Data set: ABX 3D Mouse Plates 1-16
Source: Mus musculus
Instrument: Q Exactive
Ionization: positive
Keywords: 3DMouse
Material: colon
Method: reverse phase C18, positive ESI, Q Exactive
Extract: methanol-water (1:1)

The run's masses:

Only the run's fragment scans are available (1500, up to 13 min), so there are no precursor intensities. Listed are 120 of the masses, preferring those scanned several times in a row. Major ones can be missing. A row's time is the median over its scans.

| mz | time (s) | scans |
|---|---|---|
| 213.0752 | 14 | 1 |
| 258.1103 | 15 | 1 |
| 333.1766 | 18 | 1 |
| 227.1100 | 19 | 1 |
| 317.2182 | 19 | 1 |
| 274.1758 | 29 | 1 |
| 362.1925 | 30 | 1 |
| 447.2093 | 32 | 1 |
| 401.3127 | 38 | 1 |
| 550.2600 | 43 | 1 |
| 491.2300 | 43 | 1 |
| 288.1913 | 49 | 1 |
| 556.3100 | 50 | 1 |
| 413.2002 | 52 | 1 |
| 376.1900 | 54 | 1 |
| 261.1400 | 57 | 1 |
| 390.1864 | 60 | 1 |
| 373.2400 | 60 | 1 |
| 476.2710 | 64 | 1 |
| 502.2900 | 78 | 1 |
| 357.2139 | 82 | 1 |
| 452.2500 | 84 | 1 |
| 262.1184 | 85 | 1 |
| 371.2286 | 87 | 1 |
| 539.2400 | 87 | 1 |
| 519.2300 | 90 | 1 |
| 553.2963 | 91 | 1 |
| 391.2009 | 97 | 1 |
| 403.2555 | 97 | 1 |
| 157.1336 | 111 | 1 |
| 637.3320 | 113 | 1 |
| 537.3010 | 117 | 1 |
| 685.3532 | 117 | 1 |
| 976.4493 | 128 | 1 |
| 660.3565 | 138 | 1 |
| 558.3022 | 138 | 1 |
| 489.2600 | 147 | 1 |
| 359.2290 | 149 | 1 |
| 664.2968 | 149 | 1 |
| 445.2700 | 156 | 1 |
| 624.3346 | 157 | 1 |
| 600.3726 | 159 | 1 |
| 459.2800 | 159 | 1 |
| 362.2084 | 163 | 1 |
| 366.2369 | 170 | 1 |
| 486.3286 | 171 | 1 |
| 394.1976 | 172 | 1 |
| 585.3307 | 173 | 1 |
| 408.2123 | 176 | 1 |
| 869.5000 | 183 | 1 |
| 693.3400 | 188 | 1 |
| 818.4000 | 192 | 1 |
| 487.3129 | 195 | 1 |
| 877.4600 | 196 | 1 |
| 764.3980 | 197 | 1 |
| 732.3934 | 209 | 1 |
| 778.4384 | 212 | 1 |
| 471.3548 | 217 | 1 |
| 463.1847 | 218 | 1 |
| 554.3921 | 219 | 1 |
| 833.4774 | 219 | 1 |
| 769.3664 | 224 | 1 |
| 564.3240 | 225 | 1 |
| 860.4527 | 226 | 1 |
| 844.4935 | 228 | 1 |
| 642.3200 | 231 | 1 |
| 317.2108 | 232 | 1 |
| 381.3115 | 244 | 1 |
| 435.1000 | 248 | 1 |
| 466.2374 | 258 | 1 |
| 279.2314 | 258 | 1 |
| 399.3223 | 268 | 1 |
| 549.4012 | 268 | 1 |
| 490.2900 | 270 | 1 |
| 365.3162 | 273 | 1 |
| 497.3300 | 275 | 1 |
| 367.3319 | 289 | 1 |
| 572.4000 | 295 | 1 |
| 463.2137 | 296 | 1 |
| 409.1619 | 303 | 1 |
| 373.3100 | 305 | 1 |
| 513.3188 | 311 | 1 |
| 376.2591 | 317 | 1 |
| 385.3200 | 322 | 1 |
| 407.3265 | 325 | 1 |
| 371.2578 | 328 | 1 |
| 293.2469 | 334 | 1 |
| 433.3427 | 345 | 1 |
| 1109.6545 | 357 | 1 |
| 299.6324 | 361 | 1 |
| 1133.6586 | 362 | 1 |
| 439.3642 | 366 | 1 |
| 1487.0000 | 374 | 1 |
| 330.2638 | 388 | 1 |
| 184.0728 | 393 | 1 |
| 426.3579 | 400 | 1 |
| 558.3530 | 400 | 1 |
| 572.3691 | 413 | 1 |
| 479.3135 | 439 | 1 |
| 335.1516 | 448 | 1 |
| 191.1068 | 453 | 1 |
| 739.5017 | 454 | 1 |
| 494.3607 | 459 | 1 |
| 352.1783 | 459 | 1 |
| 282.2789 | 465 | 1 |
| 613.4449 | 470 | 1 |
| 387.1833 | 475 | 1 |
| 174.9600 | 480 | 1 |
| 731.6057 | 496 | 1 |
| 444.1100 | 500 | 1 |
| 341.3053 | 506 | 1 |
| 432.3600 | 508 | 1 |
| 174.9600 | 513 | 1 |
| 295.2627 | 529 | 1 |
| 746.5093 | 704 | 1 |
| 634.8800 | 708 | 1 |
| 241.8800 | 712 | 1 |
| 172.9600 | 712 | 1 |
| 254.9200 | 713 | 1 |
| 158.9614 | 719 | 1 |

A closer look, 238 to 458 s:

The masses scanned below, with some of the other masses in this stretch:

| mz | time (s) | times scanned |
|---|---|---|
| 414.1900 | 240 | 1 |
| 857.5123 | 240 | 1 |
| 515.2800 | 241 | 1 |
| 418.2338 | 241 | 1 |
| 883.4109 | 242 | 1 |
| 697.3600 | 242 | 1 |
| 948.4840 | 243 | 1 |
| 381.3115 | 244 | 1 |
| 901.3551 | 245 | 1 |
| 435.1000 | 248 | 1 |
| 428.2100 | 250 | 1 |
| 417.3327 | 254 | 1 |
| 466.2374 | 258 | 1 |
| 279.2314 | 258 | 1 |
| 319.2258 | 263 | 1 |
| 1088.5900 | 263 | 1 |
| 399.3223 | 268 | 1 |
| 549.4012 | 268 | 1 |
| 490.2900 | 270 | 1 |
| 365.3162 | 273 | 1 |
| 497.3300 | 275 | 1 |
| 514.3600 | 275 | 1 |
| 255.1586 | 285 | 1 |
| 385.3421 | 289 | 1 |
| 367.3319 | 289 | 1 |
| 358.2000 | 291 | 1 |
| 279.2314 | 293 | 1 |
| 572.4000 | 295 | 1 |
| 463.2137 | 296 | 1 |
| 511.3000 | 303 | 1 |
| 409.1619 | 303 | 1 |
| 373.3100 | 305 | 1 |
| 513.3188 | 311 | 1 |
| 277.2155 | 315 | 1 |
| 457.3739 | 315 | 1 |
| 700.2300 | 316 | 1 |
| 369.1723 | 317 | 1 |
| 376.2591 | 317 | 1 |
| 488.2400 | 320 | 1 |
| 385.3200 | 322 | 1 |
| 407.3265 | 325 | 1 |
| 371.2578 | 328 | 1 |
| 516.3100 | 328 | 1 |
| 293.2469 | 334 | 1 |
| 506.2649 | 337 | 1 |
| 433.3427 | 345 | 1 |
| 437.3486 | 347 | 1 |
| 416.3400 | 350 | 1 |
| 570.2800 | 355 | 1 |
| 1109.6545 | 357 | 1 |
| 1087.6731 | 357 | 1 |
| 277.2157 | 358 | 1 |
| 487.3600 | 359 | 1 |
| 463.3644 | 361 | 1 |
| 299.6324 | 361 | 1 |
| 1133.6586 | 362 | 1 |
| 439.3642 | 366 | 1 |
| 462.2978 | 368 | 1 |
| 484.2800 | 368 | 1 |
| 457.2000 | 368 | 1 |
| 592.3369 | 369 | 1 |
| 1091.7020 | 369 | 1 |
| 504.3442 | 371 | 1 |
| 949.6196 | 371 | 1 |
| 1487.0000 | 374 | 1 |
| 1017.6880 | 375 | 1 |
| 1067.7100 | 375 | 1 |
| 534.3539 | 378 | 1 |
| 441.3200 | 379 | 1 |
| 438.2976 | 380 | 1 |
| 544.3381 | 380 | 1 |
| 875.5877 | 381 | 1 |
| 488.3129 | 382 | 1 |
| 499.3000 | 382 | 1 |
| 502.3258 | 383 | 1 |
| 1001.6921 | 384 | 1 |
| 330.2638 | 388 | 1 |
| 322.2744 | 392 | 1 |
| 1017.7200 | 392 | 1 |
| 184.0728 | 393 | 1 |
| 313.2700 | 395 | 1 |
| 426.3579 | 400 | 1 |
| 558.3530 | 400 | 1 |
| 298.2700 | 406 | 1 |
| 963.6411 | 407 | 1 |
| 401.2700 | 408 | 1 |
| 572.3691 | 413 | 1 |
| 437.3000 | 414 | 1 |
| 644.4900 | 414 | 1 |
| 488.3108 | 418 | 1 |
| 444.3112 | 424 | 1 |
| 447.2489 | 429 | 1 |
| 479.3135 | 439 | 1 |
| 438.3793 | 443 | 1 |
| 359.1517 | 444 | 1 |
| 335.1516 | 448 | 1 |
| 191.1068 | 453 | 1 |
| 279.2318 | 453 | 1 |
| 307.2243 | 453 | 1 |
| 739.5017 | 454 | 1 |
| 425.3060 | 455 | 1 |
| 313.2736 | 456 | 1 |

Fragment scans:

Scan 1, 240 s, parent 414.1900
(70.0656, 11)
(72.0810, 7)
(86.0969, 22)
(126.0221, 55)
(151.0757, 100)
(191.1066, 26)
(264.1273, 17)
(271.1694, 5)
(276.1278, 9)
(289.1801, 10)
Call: Low-mass fragments fit 86.0969 C5H12N+, 72.0810 C4H10N+, 70.0656 C4H8N+. Commonly read as 86.0969 (leucine or isoleucine immonium), though other structures fit.

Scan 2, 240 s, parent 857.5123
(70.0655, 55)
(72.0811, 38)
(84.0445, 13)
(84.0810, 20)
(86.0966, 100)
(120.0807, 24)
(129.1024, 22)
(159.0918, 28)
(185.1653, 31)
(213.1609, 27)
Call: Low-mass fragments fit 159.0918 C10H11N2+, 120.0807 C8H10N+, 86.0966 C5H12N+, 84.0810 C5H10N+, 84.0445 C4H6NO+, 72.0811 C4H10N+, 70.0655 C4H8N+. Commonly read as 159.0918 (tryptophan immonium), 120.0807 (phenylalanine immonium), 86.0966 (leucine or isoleucine immonium), though other structures fit.

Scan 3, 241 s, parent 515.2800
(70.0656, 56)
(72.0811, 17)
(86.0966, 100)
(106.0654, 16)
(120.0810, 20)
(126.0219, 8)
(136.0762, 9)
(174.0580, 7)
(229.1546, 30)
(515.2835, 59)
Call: Low-mass fragments fit 136.0762 C8H10NO+, 120.0810 C8H10N+, 106.0654 C7H8N+, 86.0966 C5H12N+, 72.0811 C4H10N+, 70.0656 C4H8N+. Commonly read as 120.0810 (phenylalanine immonium), 86.0966 (leucine or isoleucine immonium), 70.0656 (proline immonium), though other structures fit.

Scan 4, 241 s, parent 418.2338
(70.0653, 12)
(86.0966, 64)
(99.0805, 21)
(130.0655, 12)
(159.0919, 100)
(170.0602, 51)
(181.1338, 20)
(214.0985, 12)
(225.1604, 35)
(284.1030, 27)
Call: Best ion formula, uncertain: C22H32N3O5+. Estimated probability 0.52.
Fragment ions:
- 225.1604 C12H21N2O2+
- 214.0985 C12H12N3O+
- 181.1338 C10H17N2O+
- 170.0602 C11H8NO+
- 159.0919 C10H11N2+
- 130.0655 C9H8N+
- 99.0805 C6H11O+
- 86.0966 C5H12N+
- 70.0653 C4H8N+
Structure candidates for C22H31N3O5 [M+H]+, most likely first:
- COC(=O)C(NC(=O)C(Cc1c[nH]c2ccccc12)NC(=O)OC(C)(C)C)C(C)C: 11%
- CC(C)CC(NC(=O)OC(C)(C)C)C(=O)NC(Cc1c[nH]c2ccccc12)C(=O)O: 4%
- none of these: 85%

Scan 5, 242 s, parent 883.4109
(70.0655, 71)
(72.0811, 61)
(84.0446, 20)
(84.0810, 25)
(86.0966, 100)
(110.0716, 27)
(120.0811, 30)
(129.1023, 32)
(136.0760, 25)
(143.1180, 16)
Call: Low-mass fragments fit 143.1180 C7H15N2O+, 136.0760 C8H10NO+, 120.0811 C8H10N+, 86.0966 C5H12N+, 84.0810 C5H10N+, 84.0446 C4H6NO+, 72.0811 C4H10N+, 70.0655 C4H8N+. Commonly read as 136.0760 (tyrosine immonium), 120.0811 (phenylalanine immonium), 86.0966 (leucine or isoleucine immonium), though other structures fit.

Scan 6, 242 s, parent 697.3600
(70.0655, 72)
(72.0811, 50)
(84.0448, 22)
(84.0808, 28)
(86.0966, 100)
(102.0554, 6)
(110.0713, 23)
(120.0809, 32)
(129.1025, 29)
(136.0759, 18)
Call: Low-mass fragments fit 136.0759 C8H10NO+, 120.0809 C8H10N+, 110.0713 C5H8N3+, 102.0554 C4H8NO2+, 86.0966 C5H12N+, 84.0808 C5H10N+, 84.0448 C4H6NO+, 72.0811 C4H10N+, 70.0655 C4H8N+. Commonly read as 136.0759 (tyrosine immonium), 120.0809 (phenylalanine immonium), 110.0713 (histidine immonium), though other structures fit.

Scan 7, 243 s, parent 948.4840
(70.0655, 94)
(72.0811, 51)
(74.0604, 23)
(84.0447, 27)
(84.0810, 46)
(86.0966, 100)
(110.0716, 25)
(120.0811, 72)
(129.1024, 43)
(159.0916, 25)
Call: Low-mass fragments fit 159.0916 C10H11N2+, 120.0811 C8H10N+, 86.0966 C5H12N+, 84.0810 C5H10N+, 84.0447 C4H6NO+, 74.0604 C3H8NO+, 72.0811 C4H10N+, 70.0655 C4H8N+. Commonly read as 159.0916 (tryptophan immonium), 120.0811 (phenylalanine immonium), 86.0966 (leucine or isoleucine immonium), though other structures fit.

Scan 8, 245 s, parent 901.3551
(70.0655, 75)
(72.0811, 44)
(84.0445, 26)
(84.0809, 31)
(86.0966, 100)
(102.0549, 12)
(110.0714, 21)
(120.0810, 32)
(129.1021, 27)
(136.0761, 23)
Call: Low-mass fragments fit 136.0761 C8H10NO+, 120.0810 C8H10N+, 110.0714 C5H8N3+, 102.0549 C4H8NO2+, 86.0966 C5H12N+, 84.0809 C5H10N+, 84.0445 C4H6NO+, 72.0811 C4H10N+, 70.0655 C4H8N+. Commonly read as 136.0761 (tyrosine immonium), 120.0810 (phenylalanine immonium), 110.0714 (histidine immonium), though other structures fit.

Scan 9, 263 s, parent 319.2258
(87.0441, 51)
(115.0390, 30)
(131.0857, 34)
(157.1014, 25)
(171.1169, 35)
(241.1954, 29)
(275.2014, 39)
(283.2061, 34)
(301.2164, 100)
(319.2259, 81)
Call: Level 2: PGB1 | C20H32O4 | [M+H-H2O]+ | CCCCCC(O)C=CC1=C(CCCCCCC(=O)O)C(=O)CC1.
Fragment ions:
- 319.2259 C20H31O3+ precursor
- 301.2164 C20H29O2+ loss of H2O
- 283.2061 C20H27O+ loss of 2 H2O
- 275.2014 C18H27O2+ loss of C2H4O
- 241.1954 C18H25+ loss of C2H6O3
- 171.1169 C13H15+
- 157.1014 C12H13+
- 131.0857 C10H11+
- 115.0390 C5H7O3+
- 87.0441 C4H7O2+ from *CCCC(=O)O

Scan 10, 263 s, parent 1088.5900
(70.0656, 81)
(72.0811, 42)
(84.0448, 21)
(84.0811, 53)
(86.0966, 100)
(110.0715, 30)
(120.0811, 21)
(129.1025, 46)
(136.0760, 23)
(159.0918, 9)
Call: Low-mass fragments fit 159.0918 C10H11N2+, 136.0760 C8H10NO+, 120.0811 C8H10N+, 110.0715 C5H8N3+, 86.0966 C5H12N+, 84.0811 C5H10N+, 84.0448 C4H6NO+, 72.0811 C4H10N+, 70.0656 C4H8N+. Commonly read as 136.0760 (tyrosine immonium), 120.0811 (phenylalanine immonium), 110.0715 (histidine immonium), though other structures fit.

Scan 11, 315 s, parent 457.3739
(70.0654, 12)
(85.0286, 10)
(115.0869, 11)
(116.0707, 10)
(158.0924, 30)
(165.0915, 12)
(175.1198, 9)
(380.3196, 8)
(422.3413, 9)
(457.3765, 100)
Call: Ion C24H49N4O4+, likely [M+H]+ of C24H48N4O4; structure open. Estimated probability 0.94. Class: Carboxylic acids and derivatives.
Fragment ions:
- 457.3765 C24H49N4O4+ precursor
- 175.1198 C6H15N4O2+
- 165.0915 C10H13O2+
- 158.0924 C6H12N3O2+
- 116.0707 C5H10NO2+
- 115.0869 C5H11N2O+
- 85.0286 C4H5O2+
- 70.0654 C4H8N+
Structure candidates for C24H48N4O4 [M+H]+, most likely first:
- CCCCCCCCCCCCCCCC(O)CC(=O)NC(CCCNC(=N)N)C(=O)O (in silico): 8%
- CCCCCCC(O)CCCCCCCCCCC(=O)NC(CCCNC(=N)N)C(=O)O (in silico): 7%
- none of these: 85%

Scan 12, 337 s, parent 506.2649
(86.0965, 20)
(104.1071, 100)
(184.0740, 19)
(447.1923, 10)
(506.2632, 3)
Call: LPC 14:0, C22H46NO7P, [M+K]+ (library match).
Fragment ions:
- 506.2632 C22H46KNO7P+ precursor
- 447.1923 C19H37KO7P+ loss of C3H9N
- 104.1071 C5H14NO+
- 86.0965 C5H12N+

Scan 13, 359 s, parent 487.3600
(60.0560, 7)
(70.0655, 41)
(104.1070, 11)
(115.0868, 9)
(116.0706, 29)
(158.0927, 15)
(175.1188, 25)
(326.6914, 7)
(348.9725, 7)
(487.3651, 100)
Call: Low-mass fragments fit 158.0927 C6H12N3O2+, 116.0706 C5H10NO2+, 115.0868 C5H11N2O+, 104.1070 C5H14NO+, 70.0655 C4H8N+. Commonly read as 104.1070 (choline), 70.0655 (proline immonium), though other structures fit.

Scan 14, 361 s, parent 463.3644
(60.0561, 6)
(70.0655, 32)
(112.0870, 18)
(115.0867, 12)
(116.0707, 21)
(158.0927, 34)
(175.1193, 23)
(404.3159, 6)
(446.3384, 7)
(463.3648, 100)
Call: Ion C26H47N4O3+, likely [M+H]+ of C26H46N4O3; structure open. Estimated probability 0.97.
Fragment ions:
- 463.3648 C26H47N4O3+ precursor
- 446.3384 C26H44N3O3+ loss of NH3
- 404.3159 C25H42NO3+ loss of CH5N3
- 175.1193 C6H15N4O2+
- 158.0927 C6H12N3O2+
- 116.0707 C5H10NO2+
- 115.0867 C5H11N2O+
- 112.0870 C5H10N3+
- 70.0655 C4H8N+

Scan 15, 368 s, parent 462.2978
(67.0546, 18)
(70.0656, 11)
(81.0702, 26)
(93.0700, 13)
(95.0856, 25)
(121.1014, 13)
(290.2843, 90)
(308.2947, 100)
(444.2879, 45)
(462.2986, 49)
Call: Probably LPE O-18:3, C23H44NO6P, as [M+H]+. Estimated probability 0.85.
Fragment ions:
- 462.2986 C23H45NO6P+ precursor
- 444.2879 C23H43NO5P+ loss of H2O
- 308.2947 C20H38NO+
- 290.2843 C20H36N+
- 121.1014 C9H13+
- 95.0856 C7H11+
- 93.0700 C7H9+
- 81.0702 C6H9+
- 70.0656 C4H8N+
- 67.0546 C5H7+

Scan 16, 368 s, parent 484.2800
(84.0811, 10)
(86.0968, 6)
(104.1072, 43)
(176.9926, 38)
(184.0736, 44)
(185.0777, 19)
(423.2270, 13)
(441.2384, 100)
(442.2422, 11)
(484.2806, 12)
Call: Appears at about the same time as scan 15, and together they fit one molecule, C23H44NO6P, as [M+H]+ there and [M+Na]+ here. Tentatively the lipid LPE O-18:3 (C23H44NO6P, [M+Na]+). Estimated probability 0.63.
Fragment ions:
- 484.2806 C23H44NNaO6P+ precursor
- 441.2384 C21H39NaO6P+ loss of C2H5N
- 423.2270 C21H37NaO5P+ loss of C2H7NO
- 176.9926 C3H7NaO5P+
- 104.1072 C5H14NO+
- 86.0968 C5H12N+
- 84.0811 C5H10N+

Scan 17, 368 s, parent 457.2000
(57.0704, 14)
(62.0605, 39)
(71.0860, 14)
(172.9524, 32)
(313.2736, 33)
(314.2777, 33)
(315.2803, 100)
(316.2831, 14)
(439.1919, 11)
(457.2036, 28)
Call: Low-mass fragments fit 71.0860 C5H11+, 62.0605 C2H8NO+, 57.0704 C4H9+.

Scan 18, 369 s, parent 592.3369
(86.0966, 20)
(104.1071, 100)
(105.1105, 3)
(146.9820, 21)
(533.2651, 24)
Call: Tentatively the lipid LPC 22:5 (C30H52NO7P, [M+Na]+). Estimated probability 0.57.
Fragment ions:
- 533.2651 C27H43NaO7P+ loss of C3H9N
- 146.9820 C2H5NaO4P+
- 104.1071 C5H14NO+
- 86.0966 C5H12N+

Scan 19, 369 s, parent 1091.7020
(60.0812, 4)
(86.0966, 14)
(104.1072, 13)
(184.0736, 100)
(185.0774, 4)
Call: Tentatively the lipid LPC 20:3 (C28H52NO7P, [2M+H]+). This ion alone may not settle the call. Estimated probability 0.66.
Fragment ions:
- 184.0736 C5H15NO4P+
- 104.1072 C5H14NO+
- 86.0966 C5H12N+

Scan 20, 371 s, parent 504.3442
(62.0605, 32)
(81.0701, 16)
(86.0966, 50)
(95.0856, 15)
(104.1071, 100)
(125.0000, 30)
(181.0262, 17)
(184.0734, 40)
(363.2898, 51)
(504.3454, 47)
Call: Tentatively the lipid LPC O-18:3 (C26H50NO6P, [M+H]+). Estimated probability 0.63.
Fragment ions:
- 504.3454 C26H51NO6P+ precursor
- 363.2898 C23H39O3+
- 184.0734 C5H15NO4P+
- 181.0262 C5H10O5P+
- 125.0000 C2H6O4P+
- 104.1071 C5H14NO+
- 95.0856 C7H11+
- 86.0966 C5H12N+
- 81.0701 C6H9+
- 62.0605 C2H8NO+

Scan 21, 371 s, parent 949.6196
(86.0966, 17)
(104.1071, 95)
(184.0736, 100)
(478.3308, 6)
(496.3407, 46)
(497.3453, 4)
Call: Low-mass fragments fit 104.1071 C5H14NO+, 86.0966 C5H12N+. Commonly read as 104.1071 (choline), though other structures fit.

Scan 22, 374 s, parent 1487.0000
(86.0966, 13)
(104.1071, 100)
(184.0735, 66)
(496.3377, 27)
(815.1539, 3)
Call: Low-mass fragments fit 104.1071 C5H14NO+, 86.0966 C5H12N+. Commonly read as 104.1071 (choline), though other structures fit.

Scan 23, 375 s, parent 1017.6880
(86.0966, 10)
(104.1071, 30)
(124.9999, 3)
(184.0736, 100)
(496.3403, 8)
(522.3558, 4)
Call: Low-mass fragments fit 104.1071 C5H14NO+, 86.0966 C5H12N+. Commonly read as 104.1071 (choline), though other structures fit.

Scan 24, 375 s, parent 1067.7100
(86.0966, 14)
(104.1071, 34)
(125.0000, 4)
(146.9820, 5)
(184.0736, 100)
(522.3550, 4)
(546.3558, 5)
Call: Low-mass fragments fit 104.1071 C5H14NO+, 86.0966 C5H12N+. Commonly read as 104.1071 (choline), though other structures fit.

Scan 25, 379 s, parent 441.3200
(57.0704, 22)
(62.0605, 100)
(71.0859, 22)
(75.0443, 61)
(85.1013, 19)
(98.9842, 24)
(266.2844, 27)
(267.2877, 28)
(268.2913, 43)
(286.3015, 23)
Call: Best ion formula, uncertain: C25H45O6+. The call may need more than this one scan. Much of the strong signal is not assigned to this ion.

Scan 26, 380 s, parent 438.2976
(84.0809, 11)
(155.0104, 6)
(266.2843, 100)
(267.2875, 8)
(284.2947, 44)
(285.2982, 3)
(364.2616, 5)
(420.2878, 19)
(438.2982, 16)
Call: LPE O-16:1, C21H44NO6P, [M+H]+ (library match). Double-bond position and branching are not determined.
Fragment ions:
- 438.2982 C21H45NO6P+ precursor
- 420.2878 C21H43NO5P+ loss of H2O
- 364.2616 C18H39NO4P+ loss of C3H6O2
- 284.2947 C18H38NO+
- 266.2843 C18H36N+
- 155.0104 C3H8O5P+
- 84.0809 C5H10N+

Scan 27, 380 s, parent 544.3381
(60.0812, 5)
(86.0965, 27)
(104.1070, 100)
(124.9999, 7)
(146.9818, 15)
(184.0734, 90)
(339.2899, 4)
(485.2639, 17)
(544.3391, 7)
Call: Tentatively the lipid LPC 20:4 (C28H50NO7P, [M+H]+). Estimated probability 0.61.
Fragment ions:
- 544.3391 C28H51NO7P+ precursor
- 339.2899 C21H39O3+
- 184.0734 C5H15NO4P+
- 124.9999 C2H6O4P+
- 104.1070 C5H14NO+
- 86.0965 C5H12N+
- 60.0812 C3H10N+

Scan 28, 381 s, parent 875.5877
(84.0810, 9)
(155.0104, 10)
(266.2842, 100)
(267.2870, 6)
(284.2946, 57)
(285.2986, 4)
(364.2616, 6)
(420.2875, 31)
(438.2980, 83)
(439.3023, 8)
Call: Elutes with scan 26, and the two masses fit one molecule, C21H44NO6P, as [M+H]+ there and [2M+H]+ here. That would make the ion C42H89N2O12P2+.
Fragment ions:
- 438.2980 C21H45NO6P+
- 420.2875 C21H43NO5P+
- 364.2616 C18H39NO4P+
- 284.2946 C18H38NO+
- 266.2842 C18H36N+
- 155.0104 C3H8O5P+
- 84.0810 C5H10N+

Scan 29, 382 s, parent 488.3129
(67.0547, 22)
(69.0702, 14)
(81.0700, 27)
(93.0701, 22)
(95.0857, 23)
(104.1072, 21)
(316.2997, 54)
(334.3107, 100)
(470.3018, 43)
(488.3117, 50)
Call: Ion C25H47NO6P+, likely [M+H]+ of C25H46NO6P; structure open. Estimated probability 0.86.
Fragment ions:
- 488.3117 C25H47NO6P+ precursor
- 470.3018 C25H45NO5P+ loss of H2O
- 334.3107 C22H40NO+
- 316.2997 C22H38N+
- 104.1072 C5H14NO+
- 95.0857 C7H11+
- 93.0701 C7H9+
- 81.0700 C6H9+
- 69.0702 C5H9+
- 67.0547 C5H7+
Structure candidates for C25H46NO6P [M+H]+, most likely first:
- CCCCCC=CCC=CCC=CCC=CCCCCNCCOP(=O)(O)OCC(O)CO (in silico): 14%
- CCCCCC=CCC=CCCCCCCCCC#COCC(O)COP(=O)(O)OCCN: 6%
- none of these: 80%

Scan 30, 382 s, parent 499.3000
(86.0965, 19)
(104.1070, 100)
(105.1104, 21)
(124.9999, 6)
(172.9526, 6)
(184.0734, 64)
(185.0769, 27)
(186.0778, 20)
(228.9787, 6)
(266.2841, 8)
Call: Low-mass fragments fit 104.1070 C5H14NO+, 86.0965 C5H12N+. Commonly read as 104.1070 (choline), though other structures fit.

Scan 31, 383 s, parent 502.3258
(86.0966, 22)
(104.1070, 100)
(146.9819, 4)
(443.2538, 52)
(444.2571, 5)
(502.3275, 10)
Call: Ion C24H50NNaO6P+, likely [M+Na]+ of C24H50NO6P; structure open. Estimated probability 1.00. Class: Glycerophospholipids.
Fragment ions:
- 502.3275 C24H50NNaO6P+ precursor
- 443.2538 C21H41NaO6P+ loss of C3H9N
- 104.1070 C5H14NO+
- 86.0966 C5H12N+

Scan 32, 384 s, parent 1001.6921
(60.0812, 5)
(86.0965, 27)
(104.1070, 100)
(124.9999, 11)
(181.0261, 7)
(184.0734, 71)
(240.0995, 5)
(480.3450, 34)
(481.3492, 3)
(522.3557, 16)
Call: Low-mass fragments fit 104.1070 C5H14NO+, 86.0965 C5H12N+, 60.0812 C3H10N+. Commonly read as 104.1070 (choline), though other structures fit.

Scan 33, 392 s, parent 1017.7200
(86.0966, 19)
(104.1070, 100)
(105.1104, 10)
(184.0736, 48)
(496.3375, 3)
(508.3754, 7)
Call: Low-mass fragments fit 104.1070 C5H14NO+, 86.0966 C5H12N+. Commonly read as 104.1070 (choline), though other structures fit.

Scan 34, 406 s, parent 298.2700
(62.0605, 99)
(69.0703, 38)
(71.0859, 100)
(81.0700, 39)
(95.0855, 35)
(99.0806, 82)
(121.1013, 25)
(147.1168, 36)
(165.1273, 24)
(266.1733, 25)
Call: Low-mass fragments fit 95.0855 C7H11+, 81.0700 C6H9+, 71.0859 C5H11+, 69.0703 C5H9+, 62.0605 C2H8NO+.

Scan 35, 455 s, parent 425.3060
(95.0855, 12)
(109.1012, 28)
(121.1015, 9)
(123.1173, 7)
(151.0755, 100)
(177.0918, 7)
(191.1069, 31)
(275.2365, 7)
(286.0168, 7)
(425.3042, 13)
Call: The ion is C28H41O3+. Estimated probability 0.98.
Fragment ions:
- 425.3042 C28H41O3+ precursor
- 275.2365 C19H31O+
- 191.1069 C12H15O2+
- 177.0918 C11H13O2+
- 151.0755 C9H11O2+
- 123.1173 C9H15+
- 121.1015 C9H13+
- 109.1012 C8H13+
- 95.0855 C7H11+

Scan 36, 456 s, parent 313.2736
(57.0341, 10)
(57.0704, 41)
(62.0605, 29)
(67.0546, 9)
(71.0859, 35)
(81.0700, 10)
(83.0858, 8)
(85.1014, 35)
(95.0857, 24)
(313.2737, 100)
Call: The ion is C19H37O3+. May be an in-source fragment. Estimated probability 1.00.
Fragment ions:
- 313.2737 C19H37O3+ precursor
- 95.0857 C7H11+
- 85.1014 C6H13+
- 83.0858 C6H11+
- 81.0700 C6H9+
- 71.0859 C5H11+
- 67.0546 C5H7+
- 57.0704 C4H9+
- 57.0341 C3H5O+

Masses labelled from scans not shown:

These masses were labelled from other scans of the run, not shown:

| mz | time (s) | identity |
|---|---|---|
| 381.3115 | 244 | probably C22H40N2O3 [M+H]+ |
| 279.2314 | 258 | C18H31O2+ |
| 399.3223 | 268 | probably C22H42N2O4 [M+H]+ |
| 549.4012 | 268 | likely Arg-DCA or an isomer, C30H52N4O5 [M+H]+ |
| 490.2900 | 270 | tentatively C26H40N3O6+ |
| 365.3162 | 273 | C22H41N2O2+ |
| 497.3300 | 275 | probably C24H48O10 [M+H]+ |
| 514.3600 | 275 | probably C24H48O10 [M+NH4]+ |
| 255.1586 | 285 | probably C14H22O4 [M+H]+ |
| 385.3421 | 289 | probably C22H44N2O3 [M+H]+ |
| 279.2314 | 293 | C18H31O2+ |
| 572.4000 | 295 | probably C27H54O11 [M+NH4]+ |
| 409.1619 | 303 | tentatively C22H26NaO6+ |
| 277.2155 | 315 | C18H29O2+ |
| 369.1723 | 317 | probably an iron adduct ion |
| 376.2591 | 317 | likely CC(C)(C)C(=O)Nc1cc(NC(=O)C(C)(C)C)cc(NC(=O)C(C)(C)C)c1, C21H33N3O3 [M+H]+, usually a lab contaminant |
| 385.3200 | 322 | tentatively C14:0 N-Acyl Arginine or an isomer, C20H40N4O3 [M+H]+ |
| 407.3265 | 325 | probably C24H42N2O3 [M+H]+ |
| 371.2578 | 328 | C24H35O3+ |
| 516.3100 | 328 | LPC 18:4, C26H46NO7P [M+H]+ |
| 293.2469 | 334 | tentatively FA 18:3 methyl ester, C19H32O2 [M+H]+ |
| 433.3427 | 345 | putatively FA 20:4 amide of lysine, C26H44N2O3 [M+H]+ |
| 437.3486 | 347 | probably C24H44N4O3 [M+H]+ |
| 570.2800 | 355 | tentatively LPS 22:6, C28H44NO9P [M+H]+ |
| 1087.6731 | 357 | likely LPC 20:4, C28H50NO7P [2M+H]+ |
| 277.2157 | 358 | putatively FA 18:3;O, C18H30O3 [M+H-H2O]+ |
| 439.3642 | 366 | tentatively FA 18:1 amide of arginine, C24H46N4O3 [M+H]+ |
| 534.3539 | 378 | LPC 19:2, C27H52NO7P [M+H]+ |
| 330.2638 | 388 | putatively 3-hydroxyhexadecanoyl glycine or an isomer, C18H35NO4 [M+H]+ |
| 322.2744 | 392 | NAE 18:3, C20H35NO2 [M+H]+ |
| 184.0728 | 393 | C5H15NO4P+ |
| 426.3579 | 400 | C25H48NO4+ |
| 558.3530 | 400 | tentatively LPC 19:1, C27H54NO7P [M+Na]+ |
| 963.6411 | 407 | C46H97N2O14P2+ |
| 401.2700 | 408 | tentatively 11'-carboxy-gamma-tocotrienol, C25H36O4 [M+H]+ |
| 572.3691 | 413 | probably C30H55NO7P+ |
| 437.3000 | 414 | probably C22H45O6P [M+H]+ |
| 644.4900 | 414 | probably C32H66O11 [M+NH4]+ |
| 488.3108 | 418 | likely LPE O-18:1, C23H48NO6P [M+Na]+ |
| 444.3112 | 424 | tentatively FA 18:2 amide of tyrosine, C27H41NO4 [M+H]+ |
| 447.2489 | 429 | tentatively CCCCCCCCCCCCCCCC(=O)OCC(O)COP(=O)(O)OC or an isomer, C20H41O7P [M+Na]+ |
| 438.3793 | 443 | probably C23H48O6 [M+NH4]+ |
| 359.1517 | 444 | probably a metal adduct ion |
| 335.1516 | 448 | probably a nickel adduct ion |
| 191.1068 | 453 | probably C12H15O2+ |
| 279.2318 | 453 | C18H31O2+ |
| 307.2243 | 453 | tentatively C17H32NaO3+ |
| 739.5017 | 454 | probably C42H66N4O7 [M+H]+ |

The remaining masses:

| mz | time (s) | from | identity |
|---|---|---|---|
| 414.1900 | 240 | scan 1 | no label |
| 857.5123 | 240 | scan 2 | no label |
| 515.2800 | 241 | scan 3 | no label |
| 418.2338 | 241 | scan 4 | tentatively C22H32N3O5+ |
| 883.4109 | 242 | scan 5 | no label |
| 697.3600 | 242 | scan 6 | no label |
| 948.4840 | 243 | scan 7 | no label |
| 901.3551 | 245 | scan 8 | no label |
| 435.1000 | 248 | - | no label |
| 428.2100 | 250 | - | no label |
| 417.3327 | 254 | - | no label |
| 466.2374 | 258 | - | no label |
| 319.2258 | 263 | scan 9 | putatively PGB1, C20H32O4 [M+H-H2O]+ |
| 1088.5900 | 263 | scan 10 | no label |
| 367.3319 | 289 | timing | probably [M+H-H2O]+ of the molecule that gives 385.3421 (C22H44N2O3) |
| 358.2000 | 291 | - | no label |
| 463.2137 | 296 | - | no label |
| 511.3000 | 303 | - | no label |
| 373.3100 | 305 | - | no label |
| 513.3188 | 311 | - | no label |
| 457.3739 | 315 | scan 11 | probably C24H48N4O4 [M+H]+ |
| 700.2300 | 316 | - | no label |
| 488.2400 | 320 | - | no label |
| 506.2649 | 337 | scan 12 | putatively LPC 14:0, C22H46NO7P [M+K]+ |
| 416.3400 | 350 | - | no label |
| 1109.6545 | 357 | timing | probably [2M+Na]+ of the molecule that gives 1087.6731 (likely LPC 20:4) |
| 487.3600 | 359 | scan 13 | no label |
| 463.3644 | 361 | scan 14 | probably C26H46N4O3 [M+H]+ |
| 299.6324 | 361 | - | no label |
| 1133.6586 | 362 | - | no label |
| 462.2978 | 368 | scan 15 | likely LPE O-18:3, C23H44NO6P [M+H]+ |
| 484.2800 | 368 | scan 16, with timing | probably [M+Na]+ of the molecule that gives 462.2978 (likely LPE O-18:3) |
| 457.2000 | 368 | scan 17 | no label |
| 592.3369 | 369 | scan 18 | tentatively LPC 22:5, C30H52NO7P [M+Na]+ |
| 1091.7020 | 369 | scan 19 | tentatively LPC 20:3, C28H52NO7P [2M+H]+ |
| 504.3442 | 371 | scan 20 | tentatively LPC O-18:3, C26H50NO6P [M+H]+ |
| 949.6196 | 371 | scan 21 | no label |
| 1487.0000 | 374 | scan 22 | no label |
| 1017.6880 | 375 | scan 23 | no label |
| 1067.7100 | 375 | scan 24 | no label |
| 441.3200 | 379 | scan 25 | tentatively C25H45O6+ (the spectrum may be mixed) |
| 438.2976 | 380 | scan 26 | putatively LPE O-16:1, C21H44NO6P [M+H]+ |
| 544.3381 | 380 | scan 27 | tentatively LPC 20:4, C28H50NO7P [M+H]+ |
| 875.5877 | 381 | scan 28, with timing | probably [2M+H]+ of the molecule that gives 438.2976 (putatively LPE O-16:1) |
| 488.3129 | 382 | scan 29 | probably C25H46NO6P [M+H]+ |
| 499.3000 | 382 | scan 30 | no label |
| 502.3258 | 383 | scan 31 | probably C24H50NO6P [M+Na]+ |
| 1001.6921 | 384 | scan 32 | no label |
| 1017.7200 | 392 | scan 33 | no label |
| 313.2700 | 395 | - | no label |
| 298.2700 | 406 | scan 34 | no label |
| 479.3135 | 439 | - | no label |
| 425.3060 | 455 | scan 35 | C28H41O3+ |
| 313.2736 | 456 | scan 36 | C19H37O3+ |

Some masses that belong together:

- At 289 s, 2 masses probably come from one molecule, C22H44N2O3: 385.3421 [M+H]+ and 367.3319 [M+H-H2O]+.
- At 357 s, 2 masses probably come from one molecule, likely LPC 20:4 (C28H50NO7P): 1087.6731 [2M+H]+ and 1109.6545 [2M+Na]+.
- At 368 s, 2 masses probably come from one molecule, likely LPE O-18:3 (C23H44NO6P): 462.2978 [M+H]+ and 484.2800 [M+Na]+.
- At 380 s, 2 masses probably come from one molecule, putatively LPE O-16:1 (C21H44NO6P): 438.2976 [M+H]+ and 875.5877 [2M+H]+.